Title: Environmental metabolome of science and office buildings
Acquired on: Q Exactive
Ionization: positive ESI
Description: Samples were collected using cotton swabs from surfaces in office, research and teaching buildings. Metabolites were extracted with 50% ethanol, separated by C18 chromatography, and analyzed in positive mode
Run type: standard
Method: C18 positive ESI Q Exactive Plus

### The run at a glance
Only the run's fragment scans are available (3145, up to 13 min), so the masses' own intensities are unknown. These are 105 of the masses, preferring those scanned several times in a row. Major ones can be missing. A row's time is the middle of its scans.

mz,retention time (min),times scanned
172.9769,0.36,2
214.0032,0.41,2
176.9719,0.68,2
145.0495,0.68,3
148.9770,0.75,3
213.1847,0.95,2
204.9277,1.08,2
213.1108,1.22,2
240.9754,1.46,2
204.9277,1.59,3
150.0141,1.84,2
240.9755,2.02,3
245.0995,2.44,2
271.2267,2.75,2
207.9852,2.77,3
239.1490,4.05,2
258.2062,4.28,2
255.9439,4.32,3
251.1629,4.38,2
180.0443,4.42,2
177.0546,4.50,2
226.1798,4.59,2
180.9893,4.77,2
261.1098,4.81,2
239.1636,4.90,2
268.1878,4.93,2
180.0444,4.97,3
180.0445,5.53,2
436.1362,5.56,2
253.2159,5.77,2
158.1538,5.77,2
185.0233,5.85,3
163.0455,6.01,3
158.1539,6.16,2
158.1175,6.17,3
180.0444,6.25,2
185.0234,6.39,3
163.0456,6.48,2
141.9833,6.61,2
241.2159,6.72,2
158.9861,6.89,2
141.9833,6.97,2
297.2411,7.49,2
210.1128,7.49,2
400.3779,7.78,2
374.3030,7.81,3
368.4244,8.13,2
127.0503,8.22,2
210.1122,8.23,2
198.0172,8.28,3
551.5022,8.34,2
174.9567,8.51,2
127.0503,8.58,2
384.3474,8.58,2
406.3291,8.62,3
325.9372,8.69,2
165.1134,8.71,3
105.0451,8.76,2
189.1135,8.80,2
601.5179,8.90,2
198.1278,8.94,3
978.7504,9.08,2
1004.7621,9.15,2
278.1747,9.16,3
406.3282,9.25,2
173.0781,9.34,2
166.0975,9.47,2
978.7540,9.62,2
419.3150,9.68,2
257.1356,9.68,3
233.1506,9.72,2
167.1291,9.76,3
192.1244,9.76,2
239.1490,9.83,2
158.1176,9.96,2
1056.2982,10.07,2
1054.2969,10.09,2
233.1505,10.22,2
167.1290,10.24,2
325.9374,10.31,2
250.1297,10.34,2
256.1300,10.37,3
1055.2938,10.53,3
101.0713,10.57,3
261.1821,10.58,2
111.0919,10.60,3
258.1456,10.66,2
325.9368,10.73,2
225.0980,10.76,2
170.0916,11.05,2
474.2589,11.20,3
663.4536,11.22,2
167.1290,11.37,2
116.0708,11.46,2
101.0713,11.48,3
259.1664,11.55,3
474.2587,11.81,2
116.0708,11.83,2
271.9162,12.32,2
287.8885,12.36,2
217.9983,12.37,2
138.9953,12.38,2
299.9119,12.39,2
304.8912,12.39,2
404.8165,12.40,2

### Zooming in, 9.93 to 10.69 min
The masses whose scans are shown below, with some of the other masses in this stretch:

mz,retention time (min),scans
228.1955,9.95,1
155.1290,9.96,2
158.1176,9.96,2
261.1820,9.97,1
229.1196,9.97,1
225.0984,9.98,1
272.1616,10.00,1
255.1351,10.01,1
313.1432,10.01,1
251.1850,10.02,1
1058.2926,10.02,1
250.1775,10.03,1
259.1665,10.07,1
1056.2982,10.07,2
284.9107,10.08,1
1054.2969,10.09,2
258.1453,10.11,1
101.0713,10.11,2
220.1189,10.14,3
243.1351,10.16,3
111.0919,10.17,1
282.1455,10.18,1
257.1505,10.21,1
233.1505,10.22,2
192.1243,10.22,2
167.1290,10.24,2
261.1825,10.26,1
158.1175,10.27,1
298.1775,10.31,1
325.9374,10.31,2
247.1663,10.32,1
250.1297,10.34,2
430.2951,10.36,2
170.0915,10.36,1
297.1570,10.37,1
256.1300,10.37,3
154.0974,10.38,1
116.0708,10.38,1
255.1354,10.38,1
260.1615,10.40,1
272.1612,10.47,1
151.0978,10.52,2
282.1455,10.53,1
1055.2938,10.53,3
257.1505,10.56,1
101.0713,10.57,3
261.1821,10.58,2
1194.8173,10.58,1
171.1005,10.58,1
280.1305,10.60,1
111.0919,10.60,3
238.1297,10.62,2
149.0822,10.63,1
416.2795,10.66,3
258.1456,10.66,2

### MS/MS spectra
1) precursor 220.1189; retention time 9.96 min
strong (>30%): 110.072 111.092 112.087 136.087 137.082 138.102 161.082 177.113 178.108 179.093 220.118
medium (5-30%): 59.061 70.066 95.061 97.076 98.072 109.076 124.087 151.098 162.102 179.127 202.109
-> Best ion formula, uncertain: C10H14N5O+.
Peak assignments: 220.118 C10H14N5O+ (precursor); 202.109 C10H12N5+ (loss of H2O); 179.093 C8H11N4O+ (loss of C2H3N); 178.108 C8H12N5+ (loss of C2H2O); 162.102 C9H12N3+ (loss of CH2N2O); 161.082 C8H9N4+ (loss of C2H5NO); 151.098 C7H11N4+ (loss of C3H3NO); 138.102 C7H12N3+ (loss of C3H2N2O); 137.082 C6H9N4+ (loss of C4H5NO); 136.087 C7H10N3+ (loss of C3H4N2O); 124.087 C6H10N3+ (loss of C4H4N2O); 112.087 C5H10N3+ (loss of C5H4N2O); 111.092 C6H11N2+ (loss of C4H3N3O); 110.072 C5H8N3+ (loss of C5H6N2O); 109.076 C6H9N2+ (loss of C4H5N3O); 98.072 C4H8N3+ (loss of C6H6N2O); 97.076 C5H9N2+ (loss of C5H5N3O); 95.061 C5H7N2+ (loss of C5H7N3O); 70.066 C4H8N+ (loss of C6H6N4O); 59.061 C2H7N2+ (loss of C8H7N3O)

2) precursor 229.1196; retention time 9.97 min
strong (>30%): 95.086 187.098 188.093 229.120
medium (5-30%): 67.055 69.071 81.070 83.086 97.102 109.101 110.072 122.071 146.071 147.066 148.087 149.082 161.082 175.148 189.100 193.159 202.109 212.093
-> Best ion formula, uncertain: C11H13N6+. The call may need more than this one scan.
Peak assignments: 229.120 C11H13N6+ (precursor); 212.093 C11H10N5+ (loss of NH3); 202.109 C10H12N5+ (loss of HCN); 189.100 C9H11N5+•; 188.093 C9H10N5+ (loss of C2H3N); 187.098 C10H11N4+ (loss of CH2N2); 161.082 C8H9N4+ (loss of C3H4N2); 149.082 C7H9N4+ (loss of C4H4N2); 148.087 C8H10N3+ (loss of C3H3N3); 147.066 C7H7N4+ (loss of C4H6N2); 146.071 C8H8N3+ (loss of C3H5N3); 122.071 C6H8N3+ (loss of C5H5N3); 110.072 C5H8N3+ (loss of C6H5N3); 95.086 C7H11+ (loss of C4H2N6); 81.070 C6H9+ (loss of C5H4N6); 69.071 C5H9+ (loss of C6H4N6); 67.055 C5H7+ (loss of C6H6N6)

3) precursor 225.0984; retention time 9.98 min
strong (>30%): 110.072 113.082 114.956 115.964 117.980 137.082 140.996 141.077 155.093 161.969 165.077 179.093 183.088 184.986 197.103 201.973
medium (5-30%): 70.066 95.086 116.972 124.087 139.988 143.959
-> Likely formula C9H12N4O3 ([M+H]+, ion C9H13N4O3+).
Peak assignments: 197.103 C8H13N4O2+ (loss of CO); 183.088 C7H11N4O2+ (loss of C2H2O); 179.093 C8H11N4O+ (loss of CH2O2); 165.077 C7H9N4O+ (loss of C2H4O2); 155.093 C6H11N4O+ (loss of C3H2O2); 141.077 C5H9N4O+ (loss of C4H4O2); 137.082 C6H9N4+ (loss of C3H4O3); 124.087 C6H10N3+ (loss of C3H3NO3); 113.082 C4H9N4+ (loss of C5H4O3); 110.072 C5H8N3+ (loss of C4H5NO3); 95.086 C7H11+ (loss of C2H2N4O3); 70.066 C4H8N+ (loss of C5H5N3O3)

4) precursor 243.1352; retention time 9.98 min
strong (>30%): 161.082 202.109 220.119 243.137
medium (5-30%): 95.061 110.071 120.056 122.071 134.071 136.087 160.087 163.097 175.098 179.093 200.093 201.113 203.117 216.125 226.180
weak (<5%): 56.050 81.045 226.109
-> Low-mass fragments fit 163.097 C7H15O4+, 161.082 C8H9N4+, 136.087 C7H10N3+, 122.071 C6H8N3+, 120.056 C6H6N3+, 110.071 C5H8N3+, 95.061 C5H7N2+.

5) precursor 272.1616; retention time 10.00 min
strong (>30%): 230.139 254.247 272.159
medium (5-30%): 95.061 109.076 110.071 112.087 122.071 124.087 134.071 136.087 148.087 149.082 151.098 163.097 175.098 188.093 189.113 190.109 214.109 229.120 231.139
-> Low-mass fragments fit 163.097 C7H15O4+, 151.098 C7H11N4+, 149.082 C7H9N4+, 136.087 C7H10N3+, 124.087 C6H10N3+, 122.071 C6H8N3+, 112.087 C5H10N3+, 110.071 C5H8N3+, 109.076 C6H9N2+, 95.061 C5H7N2+. Often a marker: 110.071 (histidine immonium); isomers are possible.

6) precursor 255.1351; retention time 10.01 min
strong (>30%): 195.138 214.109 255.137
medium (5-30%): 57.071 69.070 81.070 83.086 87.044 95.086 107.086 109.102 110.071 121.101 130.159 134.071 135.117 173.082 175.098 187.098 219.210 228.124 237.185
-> Mass differences fit HCN to 228.124. Low-mass fragments fit 135.117 C10H15+, 134.071 C7H8N3+, 121.101 C9H13+, 110.071 C5H8N3+, 109.102 C8H13+, 107.086 C8H11+, 95.086 C7H11+, 87.044 C4H7O2+, 83.086 C6H11+, 81.070 C6H9+, 69.070 C5H9+. Often a marker: 110.071 (histidine immonium); isomers are possible.

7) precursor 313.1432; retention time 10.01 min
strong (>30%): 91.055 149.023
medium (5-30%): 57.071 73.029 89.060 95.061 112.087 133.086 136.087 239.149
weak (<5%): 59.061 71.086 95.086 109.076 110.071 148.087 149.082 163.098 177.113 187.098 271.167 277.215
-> Tentatively Benzyl butyl phthalate, CCCCOC(=O)c1ccccc1C(=O)OCc1ccccc1 or a related isomer (C19H20O4, [M+H]+).
Peak assignments: 149.023 C8H5O3+ (loss of C11H16O); 91.055 C7H7+; 73.029 C3H5O2+; 57.071 C4H9+

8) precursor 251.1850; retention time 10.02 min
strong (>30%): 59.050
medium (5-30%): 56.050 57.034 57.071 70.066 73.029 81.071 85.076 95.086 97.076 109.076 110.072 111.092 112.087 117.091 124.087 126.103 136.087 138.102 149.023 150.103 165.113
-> Likely formula C12H26O5 ([M+H]+, ion C12H27O5+). Likely class: Organooxygen compounds.
Structure candidates for C12H26O5 [M+H]+, most likely first: Tetrapropylene glycol, CC(O)COC(C)COC(C)COC(C)CO (0.39); 3-[3-[3-(3-hydroxypropoxy)propoxy]propoxy]propan-1-ol, OCCCOCCCOCCCOCCCO (0.07); CC(O)COC(C)COCC(C)OCC(C)O (0.04); none of these (0.50)
Peak assignments: 165.113 C7H17O4+ (loss of C5H10O); 117.091 C6H13O2+ (loss of C6H14O3); 95.086 C7H11+; 81.071 C6H9+; 73.029 C3H5O2+; 59.050 C3H7O+ (loss of C9H20O4); 57.071 C4H9+ (loss of C8H18O5); 57.034 C3H5O+

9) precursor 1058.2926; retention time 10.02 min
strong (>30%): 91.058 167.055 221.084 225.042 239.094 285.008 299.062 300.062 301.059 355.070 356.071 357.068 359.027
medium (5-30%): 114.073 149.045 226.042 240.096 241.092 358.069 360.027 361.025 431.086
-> Low-mass fragments fit 149.045 C5H9O5+.

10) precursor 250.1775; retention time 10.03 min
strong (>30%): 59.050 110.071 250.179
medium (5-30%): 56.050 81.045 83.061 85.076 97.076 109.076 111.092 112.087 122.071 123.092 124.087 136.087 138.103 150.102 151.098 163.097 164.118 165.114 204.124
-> Tentatively 1-(heptan-2-ylamino)cyclopentane-1-carboxylic acid, CCCCCC(C)NC1(C(=O)O)CCCC1 or a related isomer (C13H25NO2, [M+Na]+). This ion alone may not settle the call.
Peak assignments: 250.179 C13H25NNaO2+ (precursor); 59.050 C3H7O+ (loss of C10H18NNaO); 56.050 C3H6N+ (loss of C10H19NaO2)

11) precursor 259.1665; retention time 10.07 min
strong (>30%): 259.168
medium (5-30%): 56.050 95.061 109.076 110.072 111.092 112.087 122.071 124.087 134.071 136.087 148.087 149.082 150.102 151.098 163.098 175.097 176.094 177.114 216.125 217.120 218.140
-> Mass differences fit C3H6 to 217.120. Low-mass fragments fit 163.098 C8H11N4+, 151.098 C7H11N4+, 150.102 C8H12N3+, 149.082 C7H9N4+, 148.087 C8H10N3+, 136.087 C7H10N3+, 134.071 C7H8N3+, 124.087 C6H10N3+, 122.071 C6H8N3+, 112.087 C5H10N3+, 111.092 C6H11N2+, 110.072 C5H8N3+, 109.076 C6H9N2+, 95.061 C5H7N2+. Often a marker: 110.072 (histidine immonium); isomers are possible. Candidate ion formulas, none certain: C13H19N6+ 0.33.

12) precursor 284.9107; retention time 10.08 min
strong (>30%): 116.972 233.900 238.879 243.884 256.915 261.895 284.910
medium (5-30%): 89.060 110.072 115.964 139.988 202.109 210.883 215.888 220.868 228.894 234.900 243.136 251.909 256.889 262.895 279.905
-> Likely inorganic or metal-containing ion.

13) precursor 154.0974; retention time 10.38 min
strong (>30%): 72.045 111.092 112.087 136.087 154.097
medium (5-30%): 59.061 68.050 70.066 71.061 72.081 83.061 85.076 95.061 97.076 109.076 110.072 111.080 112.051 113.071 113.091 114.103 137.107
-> Likely formula C7H11N3O ([M+H]+, ion C7H12N3O+).
Structure candidates for C7H11N3O [M+H]+, most likely first: N-Acetylhistamine, CC(=O)NCCc1c[nH]cn1 (0.39); none of these (0.61)
Peak assignments: 154.097 C7H12N3O+ (precursor); 136.087 C7H10N3+ (loss of H2O); 113.071 C5H9N2O+ (loss of C2H3N); 112.087 C5H10N3+ (loss of C2H2O); 112.051 C4H6N3O+ (loss of C3H6); 111.092 C6H11N2+ (loss of HNCO); 110.072 C5H8N3+ (loss of C2H4O); 109.076 C6H9N2+ (loss of CH3NO); 97.076 C5H9N2+ (loss of C2H3NO); 95.061 C5H7N2+ (loss of C2H5NO); 85.076 C4H9N2+ (loss of C3H3NO); 83.061 C4H7N2+ (loss of C3H5NO); 72.081 C4H10N+ (loss of C3H2N2O); 72.045 C3H6NO+ (loss of C4H6N2); 71.061 C3H7N2+ (loss of C4H5NO); 70.066 C4H8N+ (loss of C3H4N2O); 68.050 C4H6N+ (loss of C3H6N2O); 59.061 C2H7N2+ (loss of C5H5NO)

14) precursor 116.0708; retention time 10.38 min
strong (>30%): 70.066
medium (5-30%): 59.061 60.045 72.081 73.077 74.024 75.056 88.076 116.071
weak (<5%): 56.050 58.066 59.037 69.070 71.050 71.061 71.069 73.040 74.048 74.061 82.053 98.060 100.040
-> Tentatively Proline, O=C(O)C1CCCN1 (C5H9NO2, [M+H]+).
Structure candidates for C5H9NO2 [M+H]+, most likely first: Proline, O=C(O)C1CCCN1 (0.64); 2-(prop-1-enylamino)acetic acid, CC=CNCC(=O)O (0.05); none of these (0.31)
Peak assignments: 116.071 C5H10NO2+ (precursor); 98.060 C5H8NO+ (loss of H2O); 88.076 C4H10NO+ (loss of CO); 74.061 C3H8NO+ (loss of C2H2O); 74.024 C2H4NO2+ (loss of C3H6); 72.081 C4H10N+ (loss of CO2); 70.066 C4H8N+ (loss of CH2O2); 60.045 C2H6NO+ (loss of C3H4O); 58.066 C3H8N+ (loss of C2H2O2); 56.050 C3H6N+ (loss of C2H4O2)

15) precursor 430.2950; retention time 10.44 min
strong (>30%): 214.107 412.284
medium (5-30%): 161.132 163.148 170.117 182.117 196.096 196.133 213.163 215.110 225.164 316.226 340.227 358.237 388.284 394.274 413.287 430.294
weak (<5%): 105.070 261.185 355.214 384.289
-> [M+H]+ of C26H39NO4, probably CCC(C)c1c(O)c(C(=O)C2C3C(C)CC(C)CC3C=CC2C2(C)OC2C)c(O)n1C.
Structure candidates for C26H39NO4 [M+H]+, most likely first: CCC(C)c1c(O)c(C(=O)C2C3C(C)CC(C)CC3C=CC2C2(C)OC2C)c(O)n1C (0.74); C=C(C(C)O)C1C=CC2CC(C)CC(C)C2C1C(O)=C1C(=O)C(C(C)CC)N(C)C1=O (0.08); CC1=CC2CC(C)CC(C)C2C(C(=O)C2=C(O)C(C(C)C)N(C)C2=O)C1C1(C)OC1C (0.03); none of these (0.15)
Peak assignments: 430.294 C26H40NO4+ (precursor); 394.274 C26H36NO2+ (loss of 2 H2O); 388.284 C24H38NO3+ (loss of C2H2O); 384.289 C25H38NO2+ (loss of CH2O2); 261.185 C17H25O2+ from *C(=O)C1C2C(C)CC(C)CC2C=CC1C1(C)OC1C; 225.164 C17H21+; 214.107 C10H16NO4+; 213.163 C16H21+; 196.133 C11H18NO2+; 196.096 C10H14NO3+ from *C(=O)c1c(O)c(C(C)CC)n(C)c1O; 182.117 C10H16NO2+; 170.117 C9H16NO2+ from *c1c(O)c(C(C)CC)n(C)c1O; 163.148 C12H19+; 161.132 C12H17+

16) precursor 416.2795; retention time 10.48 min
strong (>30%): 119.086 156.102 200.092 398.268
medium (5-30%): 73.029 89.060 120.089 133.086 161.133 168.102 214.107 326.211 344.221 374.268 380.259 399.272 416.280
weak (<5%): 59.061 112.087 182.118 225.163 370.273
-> Likely formula C25H37NO4 ([M+H]+, ion C25H38NO4+).
Structure candidates for C25H37NO4 [M+H]+, most likely first: CC1CC(C)C2C(C=CC(C3(C)OC3C)C2C(=O)C2=C(O)C(C(C)C)N(C)C2=O)C1 (0.27); none of these (0.73)
Peak assignments: 416.280 C25H38NO4+ (precursor); 380.259 C25H34NO2+ (loss of 2 H2O); 326.211 C21H28NO2+ (loss of C4H10O2); 214.107 C10H16NO4+; 200.092 C9H14NO4+; 182.118 C10H16NO2+; 168.102 C9H14NO2+; 161.133 C12H17+; 156.102 C8H14NO2+; 119.086 C9H11+; 73.029 C3H5O2+

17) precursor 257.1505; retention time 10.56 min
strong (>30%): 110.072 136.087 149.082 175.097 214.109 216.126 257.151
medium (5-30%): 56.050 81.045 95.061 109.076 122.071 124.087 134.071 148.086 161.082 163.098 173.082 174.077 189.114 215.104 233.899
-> The ion is C13H17N6+. This ion alone may not settle the call.
Peak assignments: 257.151 C13H17N6+ (precursor); 216.126 C11H14N5+ (loss of C2H3N); 215.104 C10H11N6+ (loss of C3H6); 214.109 C11H12N5+ (loss of C2H5N); 189.114 C10H13N4+ (loss of C3H4N2); 175.097 C9H11N4+ (loss of C4H6N2); 174.077 C8H8N5+ (loss of C5H9N); 173.082 C9H9N4+ (loss of C4H8N2); 163.098 C8H11N4+ (loss of C5H6N2); 161.082 C8H9N4+ (loss of C5H8N2); 149.082 C7H9N4+ (loss of C6H8N2); 148.086 C8H10N3+ (loss of C5H7N3); 136.087 C7H10N3+ (loss of C6H7N3); 134.071 C7H8N3+ (loss of C6H9N3); 124.087 C6H10N3+ (loss of C7H7N3); 122.071 C6H8N3+ (loss of C7H9N3); 110.072 C5H8N3+ (loss of C8H9N3); 109.076 C6H9N2+ (loss of C7H8N4); 95.061 C5H7N2+ (loss of C8H10N4); 81.045 C4H5N2+ (loss of C9H12N4); 56.050 C3H6N+

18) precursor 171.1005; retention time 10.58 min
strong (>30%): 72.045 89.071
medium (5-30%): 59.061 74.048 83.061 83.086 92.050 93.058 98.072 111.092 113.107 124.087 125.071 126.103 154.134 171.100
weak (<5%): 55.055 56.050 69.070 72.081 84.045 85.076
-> Low-mass fragments fit 126.103 C6H12N3+, 125.071 C6H9N2O+, 124.087 C6H10N3+, 113.107 C6H13N2+, 111.092 C6H11N2+, 98.072 C4H8N3+, 92.050 C6H6N+, 83.086 C6H11+.

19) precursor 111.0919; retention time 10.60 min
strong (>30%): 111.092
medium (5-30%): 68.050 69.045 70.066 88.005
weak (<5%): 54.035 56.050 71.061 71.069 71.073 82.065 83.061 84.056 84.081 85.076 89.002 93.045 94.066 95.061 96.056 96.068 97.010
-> The ion is C6H11N2+.
Peak assignments: 111.092 C6H11N2+ (precursor); 95.061 C5H7N2+ (loss of CH4); 94.066 C6H8N+ (loss of NH3); 85.076 C4H9N2+ (loss of C2H2); 84.081 C5H10N+ (loss of HCN); 83.061 C4H7N2+ (loss of C2H4); 71.061 C3H7N2+ (loss of C3H4); 70.066 C4H8N+ (loss of C2H3N); 69.045 C3H5N2+ (loss of C3H6); 68.050 C4H6N+ (loss of C2H5N); 56.050 C3H6N+ (loss of C3H5N)

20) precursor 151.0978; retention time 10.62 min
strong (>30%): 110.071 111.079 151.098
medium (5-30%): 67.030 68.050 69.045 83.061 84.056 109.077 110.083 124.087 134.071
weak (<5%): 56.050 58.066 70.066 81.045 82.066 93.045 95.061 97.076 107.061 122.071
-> The ion is C7H11N4+.
Peak assignments: 151.098 C7H11N4+ (precursor); 134.071 C7H8N3+ (loss of NH3); 124.087 C6H10N3+ (loss of HCN); 122.071 C6H8N3+ (loss of CH3N); 110.071 C5H8N3+ (loss of C2H3N); 109.077 C6H9N2+ (loss of CH2N2); 107.061 C6H7N2+ (loss of CH4N2); 97.076 C5H9N2+ (loss of C2H2N2); 95.061 C5H7N2+ (loss of C2H4N2); 93.045 C5H5N2+ (loss of C2H6N2); 84.056 C3H6N3+ (loss of C4H5N); 83.061 C4H7N2+ (loss of C3H4N2); 82.066 C5H8N+ (loss of C2H3N3); 81.045 C4H5N2+ (loss of C3H6N2); 70.066 C4H8N+ (loss of C3H3N3); 69.045 C3H5N2+ (loss of C4H6N2); 68.050 C4H6N+ (loss of C3H5N3); 67.030 C3H3N2+ (loss of C4H8N2); 58.066 C3H8N+ (loss of C4H3N3); 56.050 C3H6N+ (loss of C4H5N3)

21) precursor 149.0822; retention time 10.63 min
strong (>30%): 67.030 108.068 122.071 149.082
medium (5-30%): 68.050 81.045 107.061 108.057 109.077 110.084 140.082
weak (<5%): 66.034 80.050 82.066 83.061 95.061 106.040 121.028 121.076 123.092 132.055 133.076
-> The ion is C7H9N4+.
Peak assignments: 149.082 C7H9N4+ (precursor); 132.055 C7H6N3+ (loss of NH3); 122.071 C6H8N3+ (loss of HCN); 109.077 C6H9N2+ (loss of CN2); 108.068 C6H8N2+•; 108.057 C5H6N3+ (loss of C2H3N); 107.061 C6H7N2+ (loss of CH2N2); 106.040 C5H4N3+ (loss of C2H5N); 95.061 C5H7N2+ (loss of C2H2N2); 83.061 C4H7N2+ (loss of C3H2N2); 82.066 C5H8N+ (loss of C2HN3); 81.045 C4H5N2+ (loss of C3H4N2); 80.050 C5H6N+ (loss of C2H3N3); 68.050 C4H6N+ (loss of C3H3N3); 67.030 C3H3N2+ (loss of C4H6N2); 66.034 C4H4N+ (loss of C3H5N3)

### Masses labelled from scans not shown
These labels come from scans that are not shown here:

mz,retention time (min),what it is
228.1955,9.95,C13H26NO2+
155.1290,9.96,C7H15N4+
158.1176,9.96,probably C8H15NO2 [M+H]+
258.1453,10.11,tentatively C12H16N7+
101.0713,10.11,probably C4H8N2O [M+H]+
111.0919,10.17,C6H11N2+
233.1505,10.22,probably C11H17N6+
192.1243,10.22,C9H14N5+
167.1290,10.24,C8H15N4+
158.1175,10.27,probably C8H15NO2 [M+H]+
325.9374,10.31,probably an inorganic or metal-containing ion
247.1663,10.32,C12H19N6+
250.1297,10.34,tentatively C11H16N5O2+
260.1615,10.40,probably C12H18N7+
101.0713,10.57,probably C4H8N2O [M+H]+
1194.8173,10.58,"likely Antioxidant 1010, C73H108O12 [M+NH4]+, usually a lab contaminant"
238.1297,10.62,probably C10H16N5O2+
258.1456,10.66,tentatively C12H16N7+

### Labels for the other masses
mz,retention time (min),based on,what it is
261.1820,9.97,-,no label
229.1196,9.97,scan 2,tentatively C11H13N6+
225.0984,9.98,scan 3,probably C9H12N4O3 [M+H]+
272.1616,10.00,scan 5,no label
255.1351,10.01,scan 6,no label
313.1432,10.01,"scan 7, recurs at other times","tentatively Benzyl butyl phthalate or an isomer, C19H20O4 [M+H]+, usually a lab contaminant (perhaps background, or a peak's tail)"
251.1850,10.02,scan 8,probably C12H26O5 [M+H]+
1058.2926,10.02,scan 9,no label
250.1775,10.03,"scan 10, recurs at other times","tentatively 1-(heptan-2-ylamino)cyclopentane-1-carboxylic acid or an isomer, C13H25NO2 [M+Na]+ (perhaps background, or a peak's tail)"
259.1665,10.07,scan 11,no label
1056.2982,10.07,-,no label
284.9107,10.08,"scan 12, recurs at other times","probably an inorganic or metal-containing ion (perhaps background, or a peak's tail)"
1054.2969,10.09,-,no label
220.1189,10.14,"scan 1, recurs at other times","tentatively C10H14N5O+ (perhaps background, or a peak's tail)"
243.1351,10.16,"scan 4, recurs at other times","no label (perhaps background, or a peak's tail)"
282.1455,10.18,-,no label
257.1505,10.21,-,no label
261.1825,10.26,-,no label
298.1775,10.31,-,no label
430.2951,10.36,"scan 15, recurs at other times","likely CCC(C)c1c(O)c(C(=O)C2C3C(C)CC(C)CC3C=CC2C2(C)OC2C)c(O)n1C, C26H39NO4 [M+H]+ (perhaps background, or a peak's tail)"
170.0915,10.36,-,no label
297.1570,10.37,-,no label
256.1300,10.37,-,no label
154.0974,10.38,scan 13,probably C7H11N3O [M+H]+
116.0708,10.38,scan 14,"tentatively Proline, C5H9NO2 [M+H]+"
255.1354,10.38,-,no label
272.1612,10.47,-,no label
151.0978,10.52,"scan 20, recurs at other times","C7H11N4+ (perhaps background, or a peak's tail)"
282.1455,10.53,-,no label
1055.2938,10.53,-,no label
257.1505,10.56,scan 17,probably C13H17N6+
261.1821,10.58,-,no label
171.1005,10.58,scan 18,no label
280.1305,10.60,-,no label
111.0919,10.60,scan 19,C6H11N2+
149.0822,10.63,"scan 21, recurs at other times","C7H9N4+ (perhaps background, or a peak's tail)"
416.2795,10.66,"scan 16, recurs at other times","probably C25H37NO4 [M+H]+ (perhaps background, or a peak's tail)"